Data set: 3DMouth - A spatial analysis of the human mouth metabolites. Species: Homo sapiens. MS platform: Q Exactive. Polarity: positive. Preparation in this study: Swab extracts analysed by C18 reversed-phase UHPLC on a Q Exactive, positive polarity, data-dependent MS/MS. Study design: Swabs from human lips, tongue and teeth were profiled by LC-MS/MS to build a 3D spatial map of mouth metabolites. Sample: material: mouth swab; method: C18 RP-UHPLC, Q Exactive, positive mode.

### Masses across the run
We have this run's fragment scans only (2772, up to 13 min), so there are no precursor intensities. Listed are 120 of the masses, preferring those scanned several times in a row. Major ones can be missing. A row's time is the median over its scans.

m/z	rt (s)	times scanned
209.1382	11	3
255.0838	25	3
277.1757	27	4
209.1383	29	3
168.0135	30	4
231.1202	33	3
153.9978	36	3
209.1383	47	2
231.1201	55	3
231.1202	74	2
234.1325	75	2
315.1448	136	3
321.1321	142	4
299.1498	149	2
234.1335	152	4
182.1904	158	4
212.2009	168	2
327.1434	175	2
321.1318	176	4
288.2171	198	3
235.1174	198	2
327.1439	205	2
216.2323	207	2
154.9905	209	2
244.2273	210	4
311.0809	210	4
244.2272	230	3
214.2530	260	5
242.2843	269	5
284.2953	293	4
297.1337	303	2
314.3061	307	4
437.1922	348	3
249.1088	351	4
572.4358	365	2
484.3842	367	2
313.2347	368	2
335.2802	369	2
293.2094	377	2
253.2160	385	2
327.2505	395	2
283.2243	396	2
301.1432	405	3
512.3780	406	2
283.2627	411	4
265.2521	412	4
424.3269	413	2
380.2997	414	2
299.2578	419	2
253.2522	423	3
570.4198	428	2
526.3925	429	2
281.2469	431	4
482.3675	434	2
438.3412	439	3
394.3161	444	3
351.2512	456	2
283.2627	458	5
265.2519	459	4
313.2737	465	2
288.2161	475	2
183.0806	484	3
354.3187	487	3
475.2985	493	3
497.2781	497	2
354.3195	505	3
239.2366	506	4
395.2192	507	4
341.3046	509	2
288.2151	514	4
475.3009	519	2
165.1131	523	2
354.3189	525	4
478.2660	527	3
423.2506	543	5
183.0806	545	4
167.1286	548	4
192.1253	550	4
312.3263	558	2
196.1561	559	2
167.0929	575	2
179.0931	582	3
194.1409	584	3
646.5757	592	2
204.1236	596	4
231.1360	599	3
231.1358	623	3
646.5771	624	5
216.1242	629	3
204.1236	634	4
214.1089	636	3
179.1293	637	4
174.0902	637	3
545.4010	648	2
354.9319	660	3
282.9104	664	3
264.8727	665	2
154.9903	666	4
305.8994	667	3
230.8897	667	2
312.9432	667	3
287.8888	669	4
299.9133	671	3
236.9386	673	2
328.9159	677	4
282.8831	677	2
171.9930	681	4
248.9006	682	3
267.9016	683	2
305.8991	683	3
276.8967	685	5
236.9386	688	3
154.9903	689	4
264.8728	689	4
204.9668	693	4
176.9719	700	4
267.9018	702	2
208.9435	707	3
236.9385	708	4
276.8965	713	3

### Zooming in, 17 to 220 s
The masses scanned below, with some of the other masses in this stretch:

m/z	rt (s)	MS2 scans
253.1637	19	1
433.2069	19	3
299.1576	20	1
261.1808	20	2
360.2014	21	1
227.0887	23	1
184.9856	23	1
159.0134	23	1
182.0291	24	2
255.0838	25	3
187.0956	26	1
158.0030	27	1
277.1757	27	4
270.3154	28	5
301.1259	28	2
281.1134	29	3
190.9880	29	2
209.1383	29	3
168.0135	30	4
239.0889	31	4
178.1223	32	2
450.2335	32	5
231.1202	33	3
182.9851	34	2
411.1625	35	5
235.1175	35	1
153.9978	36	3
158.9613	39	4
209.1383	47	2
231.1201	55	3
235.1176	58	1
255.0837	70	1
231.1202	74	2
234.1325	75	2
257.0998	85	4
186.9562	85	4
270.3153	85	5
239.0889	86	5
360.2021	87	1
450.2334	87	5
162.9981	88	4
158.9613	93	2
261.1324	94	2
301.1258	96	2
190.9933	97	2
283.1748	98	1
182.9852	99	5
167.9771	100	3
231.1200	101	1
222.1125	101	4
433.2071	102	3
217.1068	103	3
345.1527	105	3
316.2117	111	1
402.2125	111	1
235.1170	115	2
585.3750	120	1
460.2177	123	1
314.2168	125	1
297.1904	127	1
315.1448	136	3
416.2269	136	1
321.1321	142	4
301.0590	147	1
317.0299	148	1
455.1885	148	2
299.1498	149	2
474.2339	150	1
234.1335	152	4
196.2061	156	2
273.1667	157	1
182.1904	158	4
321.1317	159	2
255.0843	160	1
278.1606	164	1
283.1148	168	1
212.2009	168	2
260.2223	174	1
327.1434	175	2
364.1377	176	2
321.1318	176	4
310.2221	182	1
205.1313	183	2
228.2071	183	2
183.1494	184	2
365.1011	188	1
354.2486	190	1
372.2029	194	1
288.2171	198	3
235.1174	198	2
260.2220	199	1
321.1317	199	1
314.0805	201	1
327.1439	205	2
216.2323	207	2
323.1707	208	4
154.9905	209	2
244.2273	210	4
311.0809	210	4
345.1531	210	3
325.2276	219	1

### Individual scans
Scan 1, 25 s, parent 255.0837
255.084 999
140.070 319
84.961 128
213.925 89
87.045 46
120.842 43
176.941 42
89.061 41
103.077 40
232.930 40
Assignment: Tentative composition C10H16NaO6+. This ion alone may not settle the call.

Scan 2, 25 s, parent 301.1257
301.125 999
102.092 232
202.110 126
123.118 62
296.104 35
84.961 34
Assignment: Tentative composition C10H17N6O5+. This ion alone may not settle the call. (p = 0.55).
Assigned peaks: m/z 102.092 C5H12NO+; m/z 301.125 C10H17N6O5+ (precursor)

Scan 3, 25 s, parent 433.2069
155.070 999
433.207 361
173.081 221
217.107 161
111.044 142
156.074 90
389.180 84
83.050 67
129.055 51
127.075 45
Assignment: [M+H]+ of C20H32O10; best candidate, uncertain: 1,4,7,14,17,20-hexaoxacyclohexacosane-8,13,21,26-tetrone, O=C1CCCCC(=O)OCCOCCOC(=O)CCCCC(=O)OCCOCCO1. (p = 0.67).
Assigned peaks: m/z 83.050 C5H7O+; m/z 111.044 C6H7O2+; m/z 127.075 C7H11O2+; m/z 129.055 C6H9O3+; m/z 155.070 C8H11O3+; m/z 173.081 C8H13O4+; m/z 217.107 C10H17O5+; m/z 389.180 C18H29O9+ (C2H4O lost); m/z 433.207 C20H33O10+ (precursor)
Possible structures for C20H32O10 [M+H]+ (probability): 1,4,7,14,17,20-hexaoxacyclohexacosane-8,13,21,26-tetrone, O=C1CCCCC(=O)OCCOCCOC(=O)CCCCC(=O)OCCOCCO1: 0.67; not listed: 0.33

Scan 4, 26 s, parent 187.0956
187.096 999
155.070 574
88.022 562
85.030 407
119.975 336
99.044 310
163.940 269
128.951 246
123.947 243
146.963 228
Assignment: Tentative composition C9H15O4+.

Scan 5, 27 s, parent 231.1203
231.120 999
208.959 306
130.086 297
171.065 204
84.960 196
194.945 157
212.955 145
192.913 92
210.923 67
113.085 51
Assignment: Tentative composition C9H20NaO5+. This scan alone may not settle the call.

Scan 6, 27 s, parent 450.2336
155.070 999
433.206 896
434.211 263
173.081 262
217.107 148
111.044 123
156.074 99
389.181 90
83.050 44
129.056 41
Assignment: [M+NH4]+ of C20H32O10, probably 1,4,7,14,17,20-hexaoxacyclohexacosane-8,13,21,26-tetrone, O=C1CCCCC(=O)OCCOCCOC(=O)CCCCC(=O)OCCOCCO1. (p = 0.74). Likely class: Carboxylic acids and derivatives.
Assigned peaks: m/z 83.050 C5H7O+; m/z 111.044 C6H7O2+; m/z 129.056 C6H9O3+; m/z 155.070 C8H11O3+; m/z 173.081 C8H13O4+; m/z 217.107 C10H17O5+; m/z 389.181 C18H29O9+ (C2H7NO lost); m/z 433.206 C20H33O10+ (NH3 lost)
Possible structures for C20H32O10 [M+NH4]+ (probability): 1,4,7,14,17,20-hexaoxacyclohexacosane-8,13,21,26-tetrone, O=C1CCCCC(=O)OCCOCCOC(=O)CCCCC(=O)OCCOCCO1: 0.74; not listed: 0.26

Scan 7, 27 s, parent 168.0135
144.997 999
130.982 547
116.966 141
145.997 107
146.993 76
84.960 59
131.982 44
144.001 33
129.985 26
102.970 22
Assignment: Reads as inorganic or metal-containing ion. This scan alone may not settle the call. (p = 0.78)

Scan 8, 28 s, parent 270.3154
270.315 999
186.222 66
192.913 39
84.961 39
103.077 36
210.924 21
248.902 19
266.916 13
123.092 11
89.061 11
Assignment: Ion formula C18H40N+; adduct and structure open. This scan alone may not settle the call.

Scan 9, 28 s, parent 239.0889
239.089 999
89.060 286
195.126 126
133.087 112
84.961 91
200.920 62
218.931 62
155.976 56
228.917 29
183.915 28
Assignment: Ion formula C10H16NaO5+; adduct and structure open. This ion alone may not settle the call.

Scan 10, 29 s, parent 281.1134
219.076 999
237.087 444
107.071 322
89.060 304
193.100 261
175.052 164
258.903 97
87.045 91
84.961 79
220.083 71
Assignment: Tentative composition C13H17N2O5+. This scan alone may not settle the call. (p = 0.73).
Assigned peaks: m/z 87.045 C4H7O2+; m/z 89.060 C4H9O2+; m/z 107.071 C4H11O3+; m/z 175.052 C9H7N2O2+; m/z 219.076 C11H11N2O3+ (C2H6O2 lost); m/z 237.087 C11H13N2O4+ (C2H4O lost)
Possible structures for C13H18N2O6 [M+H-H2O]+ (probability): Cc1ccc(NC(=O)OCCO)cc1NC(=O)OCCO: 0.16; not listed: 0.84

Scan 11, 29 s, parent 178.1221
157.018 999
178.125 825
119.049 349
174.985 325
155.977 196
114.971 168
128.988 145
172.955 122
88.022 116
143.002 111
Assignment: Tentative composition C11H16NO+. This scan alone may not settle the call. Much of the strong signal is not assigned to this ion.

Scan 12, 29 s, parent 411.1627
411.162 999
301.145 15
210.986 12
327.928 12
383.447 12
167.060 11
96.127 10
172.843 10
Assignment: Tentative composition C18H28NaO9+. This ion alone may not settle the call.

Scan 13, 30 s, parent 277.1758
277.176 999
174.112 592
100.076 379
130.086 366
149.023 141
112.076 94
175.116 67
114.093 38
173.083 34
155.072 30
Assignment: Likely formula C12H24N2O5 ([M+H]+, ion C12H25N2O5+). (p = 0.83). Likely class: Oxazinanes. This scan alone may not settle the call.
Assigned peaks: m/z 100.076 C5H10NO+; m/z 112.076 C6H10NO+; m/z 114.093 C6H12NO+; m/z 130.086 C6H12NO2+; m/z 149.023 C8H5O3+; m/z 174.112 C8H16NO3+; m/z 277.176 C12H25N2O5+ (precursor)
Possible structures for C12H24N2O5 [M+H]+ (probability): [O-][N+]1(CCOCC[N+]2([O-])CCOCC2)CCOCC1 (in silico): 0.12; 4-[2-(2-morpholin-4-yloxyethoxy)ethoxy]morpholine, C(CON1CCOCC1)OCCON1CCOCC1: 0.03; not listed: 0.85

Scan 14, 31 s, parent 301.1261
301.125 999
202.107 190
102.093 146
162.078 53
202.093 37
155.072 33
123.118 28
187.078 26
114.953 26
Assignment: Low-mass fragments fit 123.118 C9H15+.

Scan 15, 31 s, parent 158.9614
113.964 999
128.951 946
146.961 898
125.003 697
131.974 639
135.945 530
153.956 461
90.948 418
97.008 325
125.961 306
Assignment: Reads as salt cluster ion. (p = 0.80)

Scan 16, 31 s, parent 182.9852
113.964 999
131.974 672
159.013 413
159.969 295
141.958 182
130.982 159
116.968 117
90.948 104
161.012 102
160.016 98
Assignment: Reads as inorganic or metal-containing ion. (p = 0.80)

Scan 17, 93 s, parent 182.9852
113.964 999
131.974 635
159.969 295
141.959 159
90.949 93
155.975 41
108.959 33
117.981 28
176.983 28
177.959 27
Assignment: Reads as inorganic or metal-containing ion. (p = 0.80)

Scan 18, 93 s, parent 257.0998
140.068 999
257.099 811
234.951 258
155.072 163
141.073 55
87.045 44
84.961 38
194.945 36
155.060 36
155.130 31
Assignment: Ion formula C10H18NaO6+; adduct and structure open. This ion alone may not settle the call. Much of the strong signal is not assigned to this ion.

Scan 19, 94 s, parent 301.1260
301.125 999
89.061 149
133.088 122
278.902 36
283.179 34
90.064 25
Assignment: Likely formula C13H18N4O3 ([M+Na]+, ion C13H18N4NaO3+). This ion alone may not settle the call. (p = 0.79)

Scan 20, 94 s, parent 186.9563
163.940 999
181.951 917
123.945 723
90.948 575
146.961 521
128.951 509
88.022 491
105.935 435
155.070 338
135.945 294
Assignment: Reads as inorganic or metal-containing ion. (p = 0.80)

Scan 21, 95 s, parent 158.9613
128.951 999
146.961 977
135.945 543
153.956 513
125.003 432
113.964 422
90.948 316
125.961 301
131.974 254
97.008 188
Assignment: Reads as salt cluster ion. (p = 0.80)

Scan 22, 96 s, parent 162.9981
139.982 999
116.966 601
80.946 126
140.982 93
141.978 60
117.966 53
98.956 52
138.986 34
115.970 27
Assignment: Reads as inorganic or metal-containing ion. (p = 0.80)

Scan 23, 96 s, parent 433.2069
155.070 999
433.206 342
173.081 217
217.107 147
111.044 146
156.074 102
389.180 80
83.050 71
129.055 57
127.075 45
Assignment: [M+H]+ of C20H32O10; best candidate, uncertain: 1,4,7,14,17,20-hexaoxacyclohexacosane-8,13,21,26-tetrone, O=C1CCCCC(=O)OCCOCCOC(=O)CCCCC(=O)OCCOCCO1. (p = 0.67).
Assigned peaks: m/z 83.050 C5H7O+; m/z 111.044 C6H7O2+; m/z 127.075 C7H11O2+; m/z 129.055 C6H9O3+; m/z 155.070 C8H11O3+; m/z 173.081 C8H13O4+; m/z 217.107 C10H17O5+; m/z 389.180 C18H29O9+ (C2H4O lost); m/z 433.206 C20H33O10+ (precursor)
Possible structures for C20H32O10 [M+H]+ (probability): 1,4,7,14,17,20-hexaoxacyclohexacosane-8,13,21,26-tetrone, O=C1CCCCC(=O)OCCOCCOC(=O)CCCCC(=O)OCCOCCO1: 0.67; not listed: 0.33

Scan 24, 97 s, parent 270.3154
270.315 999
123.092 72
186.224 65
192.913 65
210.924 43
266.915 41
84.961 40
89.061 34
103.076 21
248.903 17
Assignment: Tentative composition C18H40N+. This scan alone may not settle the call.

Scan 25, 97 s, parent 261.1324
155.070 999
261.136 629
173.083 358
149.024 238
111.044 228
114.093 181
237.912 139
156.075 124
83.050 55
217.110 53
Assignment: Likely magnesium adduct ion: MgC12H19N3O2+. (p = 0.65)

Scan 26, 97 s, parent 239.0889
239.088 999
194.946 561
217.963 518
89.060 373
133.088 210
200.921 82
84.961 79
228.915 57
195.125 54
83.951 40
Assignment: Tentative composition C10H16NaO5+. This ion alone may not settle the call.

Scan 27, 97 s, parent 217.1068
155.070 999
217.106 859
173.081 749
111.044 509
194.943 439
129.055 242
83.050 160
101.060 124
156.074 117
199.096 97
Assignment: Tentative composition C10H17O5+. (p = 0.86).
Assigned peaks: m/z 83.050 C5H7O+; m/z 101.060 C5H9O2+; m/z 111.044 C6H7O2+; m/z 129.055 C6H9O3+ (C4H8O2 lost); m/z 155.070 C8H11O3+ (C2H6O2 lost); m/z 173.081 C8H13O4+ (C2H4O lost); m/z 199.096 C10H15O4+ (H2O lost); m/z 217.106 C10H17O5+ (precursor)

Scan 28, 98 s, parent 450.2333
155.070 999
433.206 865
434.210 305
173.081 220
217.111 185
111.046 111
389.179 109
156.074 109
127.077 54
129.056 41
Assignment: [M+NH4]+ of C20H32O10, probably 1,4,7,14,17,20-hexaoxacyclohexacosane-8,13,21,26-tetrone, O=C1CCCCC(=O)OCCOCCOC(=O)CCCCC(=O)OCCOCCO1. (p = 0.74).
Assigned peaks: m/z 111.046 C6H7O2+; m/z 127.077 C7H11O2+; m/z 129.056 C6H9O3+; m/z 155.070 C8H11O3+; m/z 173.081 C8H13O4+; m/z 389.179 C18H29O9+ (C2H7NO lost); m/z 433.206 C20H33O10+ (NH3 lost)
Possible structures for C20H32O10 [M+NH4]+ (probability): 1,4,7,14,17,20-hexaoxacyclohexacosane-8,13,21,26-tetrone, O=C1CCCCC(=O)OCCOCCOC(=O)CCCCC(=O)OCCOCCO1: 0.74; not listed: 0.26

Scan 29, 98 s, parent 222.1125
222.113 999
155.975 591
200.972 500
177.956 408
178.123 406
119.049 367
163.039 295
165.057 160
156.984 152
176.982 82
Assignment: Ion formula C12H16NO3+; adduct and structure open.

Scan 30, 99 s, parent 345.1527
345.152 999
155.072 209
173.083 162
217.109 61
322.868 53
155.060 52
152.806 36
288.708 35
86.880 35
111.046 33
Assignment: Tentative composition C14H26NaO8+. This ion alone may not settle the call. (p = 0.86).
Assigned peaks: m/z 111.046 C6H7O2+; m/z 155.072 C8H11O3+; m/z 173.083 C8H13O4+; m/z 217.109 C10H17O5+; m/z 345.152 C14H26NaO8+ (precursor)

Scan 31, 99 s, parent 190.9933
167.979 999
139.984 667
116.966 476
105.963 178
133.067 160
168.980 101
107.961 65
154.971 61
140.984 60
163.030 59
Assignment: Reads as inorganic or metal-containing ion. (p = 0.80)

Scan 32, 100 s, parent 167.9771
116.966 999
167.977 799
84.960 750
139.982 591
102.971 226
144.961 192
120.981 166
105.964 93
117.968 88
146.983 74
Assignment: Reads as inorganic or metal-containing ion. (p = 0.80)

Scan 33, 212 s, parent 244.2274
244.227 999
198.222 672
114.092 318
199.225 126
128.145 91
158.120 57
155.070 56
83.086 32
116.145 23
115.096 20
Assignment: Likely formula C14H29NO2 ([M+H]+, ion C14H30NO2+). This scan alone may not settle the call. (p = 0.84).
Assigned peaks: m/z 83.086 C6H11+; m/z 114.092 C6H12NO+; m/z 128.145 C8H18N+; m/z 158.120 C8H16NO2+ (C6H14 lost); m/z 198.222 C13H28N+ (CH2O2 lost); m/z 244.227 C14H30NO2+ (precursor)

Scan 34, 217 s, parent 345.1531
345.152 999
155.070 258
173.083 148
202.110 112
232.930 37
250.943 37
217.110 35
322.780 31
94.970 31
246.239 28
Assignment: Ion formula C14H26NaO8+; adduct and structure open. This ion alone may not settle the call.

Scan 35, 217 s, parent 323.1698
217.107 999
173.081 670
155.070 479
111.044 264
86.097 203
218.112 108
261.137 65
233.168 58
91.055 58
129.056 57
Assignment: Low-mass fragments fit 91.055 C7H7+, 86.097 C5H12N+.

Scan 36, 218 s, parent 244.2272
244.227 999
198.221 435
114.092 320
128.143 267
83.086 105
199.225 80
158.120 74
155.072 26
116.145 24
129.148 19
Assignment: Likely formula C14H29NO2 ([M+H]+, ion C14H30NO2+). This scan alone may not settle the call. (p = 0.92).
Assigned peaks: m/z 83.086 C6H11+; m/z 114.092 C6H12NO+; m/z 116.145 C7H18N+; m/z 128.143 C8H18N+; m/z 158.120 C8H16NO2+ (C6H14 lost); m/z 198.221 C13H28N+ (CH2O2 lost); m/z 244.227 C14H30NO2+ (precursor)

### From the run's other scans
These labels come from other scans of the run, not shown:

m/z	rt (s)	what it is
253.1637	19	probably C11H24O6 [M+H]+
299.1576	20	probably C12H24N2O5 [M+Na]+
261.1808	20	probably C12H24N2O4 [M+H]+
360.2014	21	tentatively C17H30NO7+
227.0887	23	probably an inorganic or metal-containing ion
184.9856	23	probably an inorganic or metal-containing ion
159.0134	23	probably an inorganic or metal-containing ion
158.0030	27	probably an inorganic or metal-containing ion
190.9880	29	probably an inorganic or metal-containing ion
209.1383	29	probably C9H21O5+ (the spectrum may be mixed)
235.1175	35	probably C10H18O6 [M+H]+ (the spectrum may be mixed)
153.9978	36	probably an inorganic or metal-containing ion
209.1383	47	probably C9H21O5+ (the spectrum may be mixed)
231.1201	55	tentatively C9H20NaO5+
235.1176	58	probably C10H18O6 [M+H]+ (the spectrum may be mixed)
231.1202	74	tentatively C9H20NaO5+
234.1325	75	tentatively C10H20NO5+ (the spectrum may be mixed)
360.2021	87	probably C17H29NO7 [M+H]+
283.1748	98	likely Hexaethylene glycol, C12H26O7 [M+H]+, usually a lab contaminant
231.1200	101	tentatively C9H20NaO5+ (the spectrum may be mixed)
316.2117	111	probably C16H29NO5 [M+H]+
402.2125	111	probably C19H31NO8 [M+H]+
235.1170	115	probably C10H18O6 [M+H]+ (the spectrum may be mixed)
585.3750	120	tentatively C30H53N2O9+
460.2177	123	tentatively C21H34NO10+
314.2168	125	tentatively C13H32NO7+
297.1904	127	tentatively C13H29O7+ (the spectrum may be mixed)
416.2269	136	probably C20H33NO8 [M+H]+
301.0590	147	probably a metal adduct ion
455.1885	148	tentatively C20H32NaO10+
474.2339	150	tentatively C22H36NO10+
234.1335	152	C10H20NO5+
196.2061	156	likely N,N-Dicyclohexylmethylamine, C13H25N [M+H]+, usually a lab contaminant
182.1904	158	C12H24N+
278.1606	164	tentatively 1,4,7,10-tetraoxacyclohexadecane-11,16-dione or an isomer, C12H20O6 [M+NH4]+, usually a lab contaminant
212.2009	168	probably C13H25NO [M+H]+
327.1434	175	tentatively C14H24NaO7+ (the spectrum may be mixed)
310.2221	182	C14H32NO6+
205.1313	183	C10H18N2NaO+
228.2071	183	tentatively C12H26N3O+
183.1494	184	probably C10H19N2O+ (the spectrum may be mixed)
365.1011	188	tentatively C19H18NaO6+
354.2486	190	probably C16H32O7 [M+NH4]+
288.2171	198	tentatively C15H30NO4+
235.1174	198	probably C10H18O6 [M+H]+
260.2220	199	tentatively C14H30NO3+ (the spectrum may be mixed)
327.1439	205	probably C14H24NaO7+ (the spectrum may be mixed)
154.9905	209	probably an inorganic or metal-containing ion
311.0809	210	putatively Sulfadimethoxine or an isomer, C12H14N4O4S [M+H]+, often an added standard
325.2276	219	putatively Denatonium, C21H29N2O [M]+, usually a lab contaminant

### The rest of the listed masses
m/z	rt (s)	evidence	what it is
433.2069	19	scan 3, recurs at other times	tentatively 1,4,7,14,17,20-hexaoxacyclohexacosane-8,13,21,26-tetrone, C20H32O10 [M+H]+, usually a lab contaminant (perhaps background, or a peak's tail)
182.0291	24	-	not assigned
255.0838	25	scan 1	tentatively C10H16NaO6+
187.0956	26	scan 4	tentatively C9H15O4+
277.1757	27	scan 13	probably C12H24N2O5 [M+H]+
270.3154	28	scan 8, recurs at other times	probably C18H40N+ (perhaps background, or a peak's tail)
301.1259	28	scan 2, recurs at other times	tentatively C10H17N6O5+ (perhaps background, or a peak's tail)
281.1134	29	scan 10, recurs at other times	tentatively C13H17N2O5+ (perhaps background, or a peak's tail)
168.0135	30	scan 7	probably an inorganic or metal-containing ion
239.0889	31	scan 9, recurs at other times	probably C10H16NaO5+ (perhaps background, or a peak's tail)
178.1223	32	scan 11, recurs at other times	tentatively C11H16NO+ (the spectrum may be mixed) (perhaps background, or a peak's tail)
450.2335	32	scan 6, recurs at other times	likely 1,4,7,14,17,20-hexaoxacyclohexacosane-8,13,21,26-tetrone, C20H32O10 [M+NH4]+, usually a lab contaminant (perhaps background, or a peak's tail)
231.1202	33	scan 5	tentatively C9H20NaO5+
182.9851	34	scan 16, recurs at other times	probably an inorganic or metal-containing ion (perhaps background, or a peak's tail)
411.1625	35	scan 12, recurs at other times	tentatively C18H28NaO9+ (perhaps background, or a peak's tail)
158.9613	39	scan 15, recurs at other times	probably a salt cluster ion (perhaps background, or a peak's tail)
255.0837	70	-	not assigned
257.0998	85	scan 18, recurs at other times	probably C10H18NaO6+ (the spectrum may be mixed) (perhaps background, or a peak's tail)
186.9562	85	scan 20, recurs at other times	probably an inorganic or metal-containing ion (perhaps background, or a peak's tail)
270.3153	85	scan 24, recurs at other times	tentatively C18H40N+ (perhaps background, or a peak's tail)
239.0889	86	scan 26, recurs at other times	tentatively C10H16NaO5+ (perhaps background, or a peak's tail)
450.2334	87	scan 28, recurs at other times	likely 1,4,7,14,17,20-hexaoxacyclohexacosane-8,13,21,26-tetrone, C20H32O10 [M+NH4]+, usually a lab contaminant (perhaps background, or a peak's tail)
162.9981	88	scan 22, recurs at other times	probably an inorganic or metal-containing ion (perhaps background, or a peak's tail)
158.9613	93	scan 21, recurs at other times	probably a salt cluster ion (perhaps background, or a peak's tail)
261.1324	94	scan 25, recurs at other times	probably a magnesium adduct ion (perhaps background, or a peak's tail)
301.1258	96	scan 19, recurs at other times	probably C13H18N4O3 [M+Na]+ (perhaps background, or a peak's tail)
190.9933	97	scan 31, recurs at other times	probably an inorganic or metal-containing ion (perhaps background, or a peak's tail)
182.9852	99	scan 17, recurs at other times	probably an inorganic or metal-containing ion (perhaps background, or a peak's tail)
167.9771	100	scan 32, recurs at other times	probably an inorganic or metal-containing ion (perhaps background, or a peak's tail)
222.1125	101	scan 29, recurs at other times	probably C12H16NO3+ (perhaps background, or a peak's tail)
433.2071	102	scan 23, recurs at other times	tentatively 1,4,7,14,17,20-hexaoxacyclohexacosane-8,13,21,26-tetrone, C20H32O10 [M+H]+, usually a lab contaminant (perhaps background, or a peak's tail)
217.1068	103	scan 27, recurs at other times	tentatively C10H17O5+ (perhaps background, or a peak's tail)
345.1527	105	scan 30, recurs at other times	tentatively C14H26NaO8+ (perhaps background, or a peak's tail)
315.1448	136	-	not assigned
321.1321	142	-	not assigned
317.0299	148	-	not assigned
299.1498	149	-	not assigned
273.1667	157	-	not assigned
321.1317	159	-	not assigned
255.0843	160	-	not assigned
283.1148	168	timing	probably [M+Na]+ of the molecule that gives 278.1606 (tentatively 1,4,7,10-tetraoxacyclohexadecane-11,16-dione or an isomer), usually a lab contaminant
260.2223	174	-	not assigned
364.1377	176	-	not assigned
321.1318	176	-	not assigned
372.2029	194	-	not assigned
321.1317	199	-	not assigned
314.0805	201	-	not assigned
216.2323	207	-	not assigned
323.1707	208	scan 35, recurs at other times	not assigned (perhaps background, or a peak's tail)
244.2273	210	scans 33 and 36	probably C14H29NO2 [M+H]+
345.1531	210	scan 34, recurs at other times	probably C14H26NaO8+ (perhaps background, or a peak's tail)

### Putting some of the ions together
- At 164 s, 2 masses probably come from one molecule, tentatively 1,4,7,10-tetraoxacyclohexadecane-11,16-dione or an isomer (C12H20O6), usually a lab contaminant: 278.1606 [M+NH4]+ and 283.1148 [M+Na]+.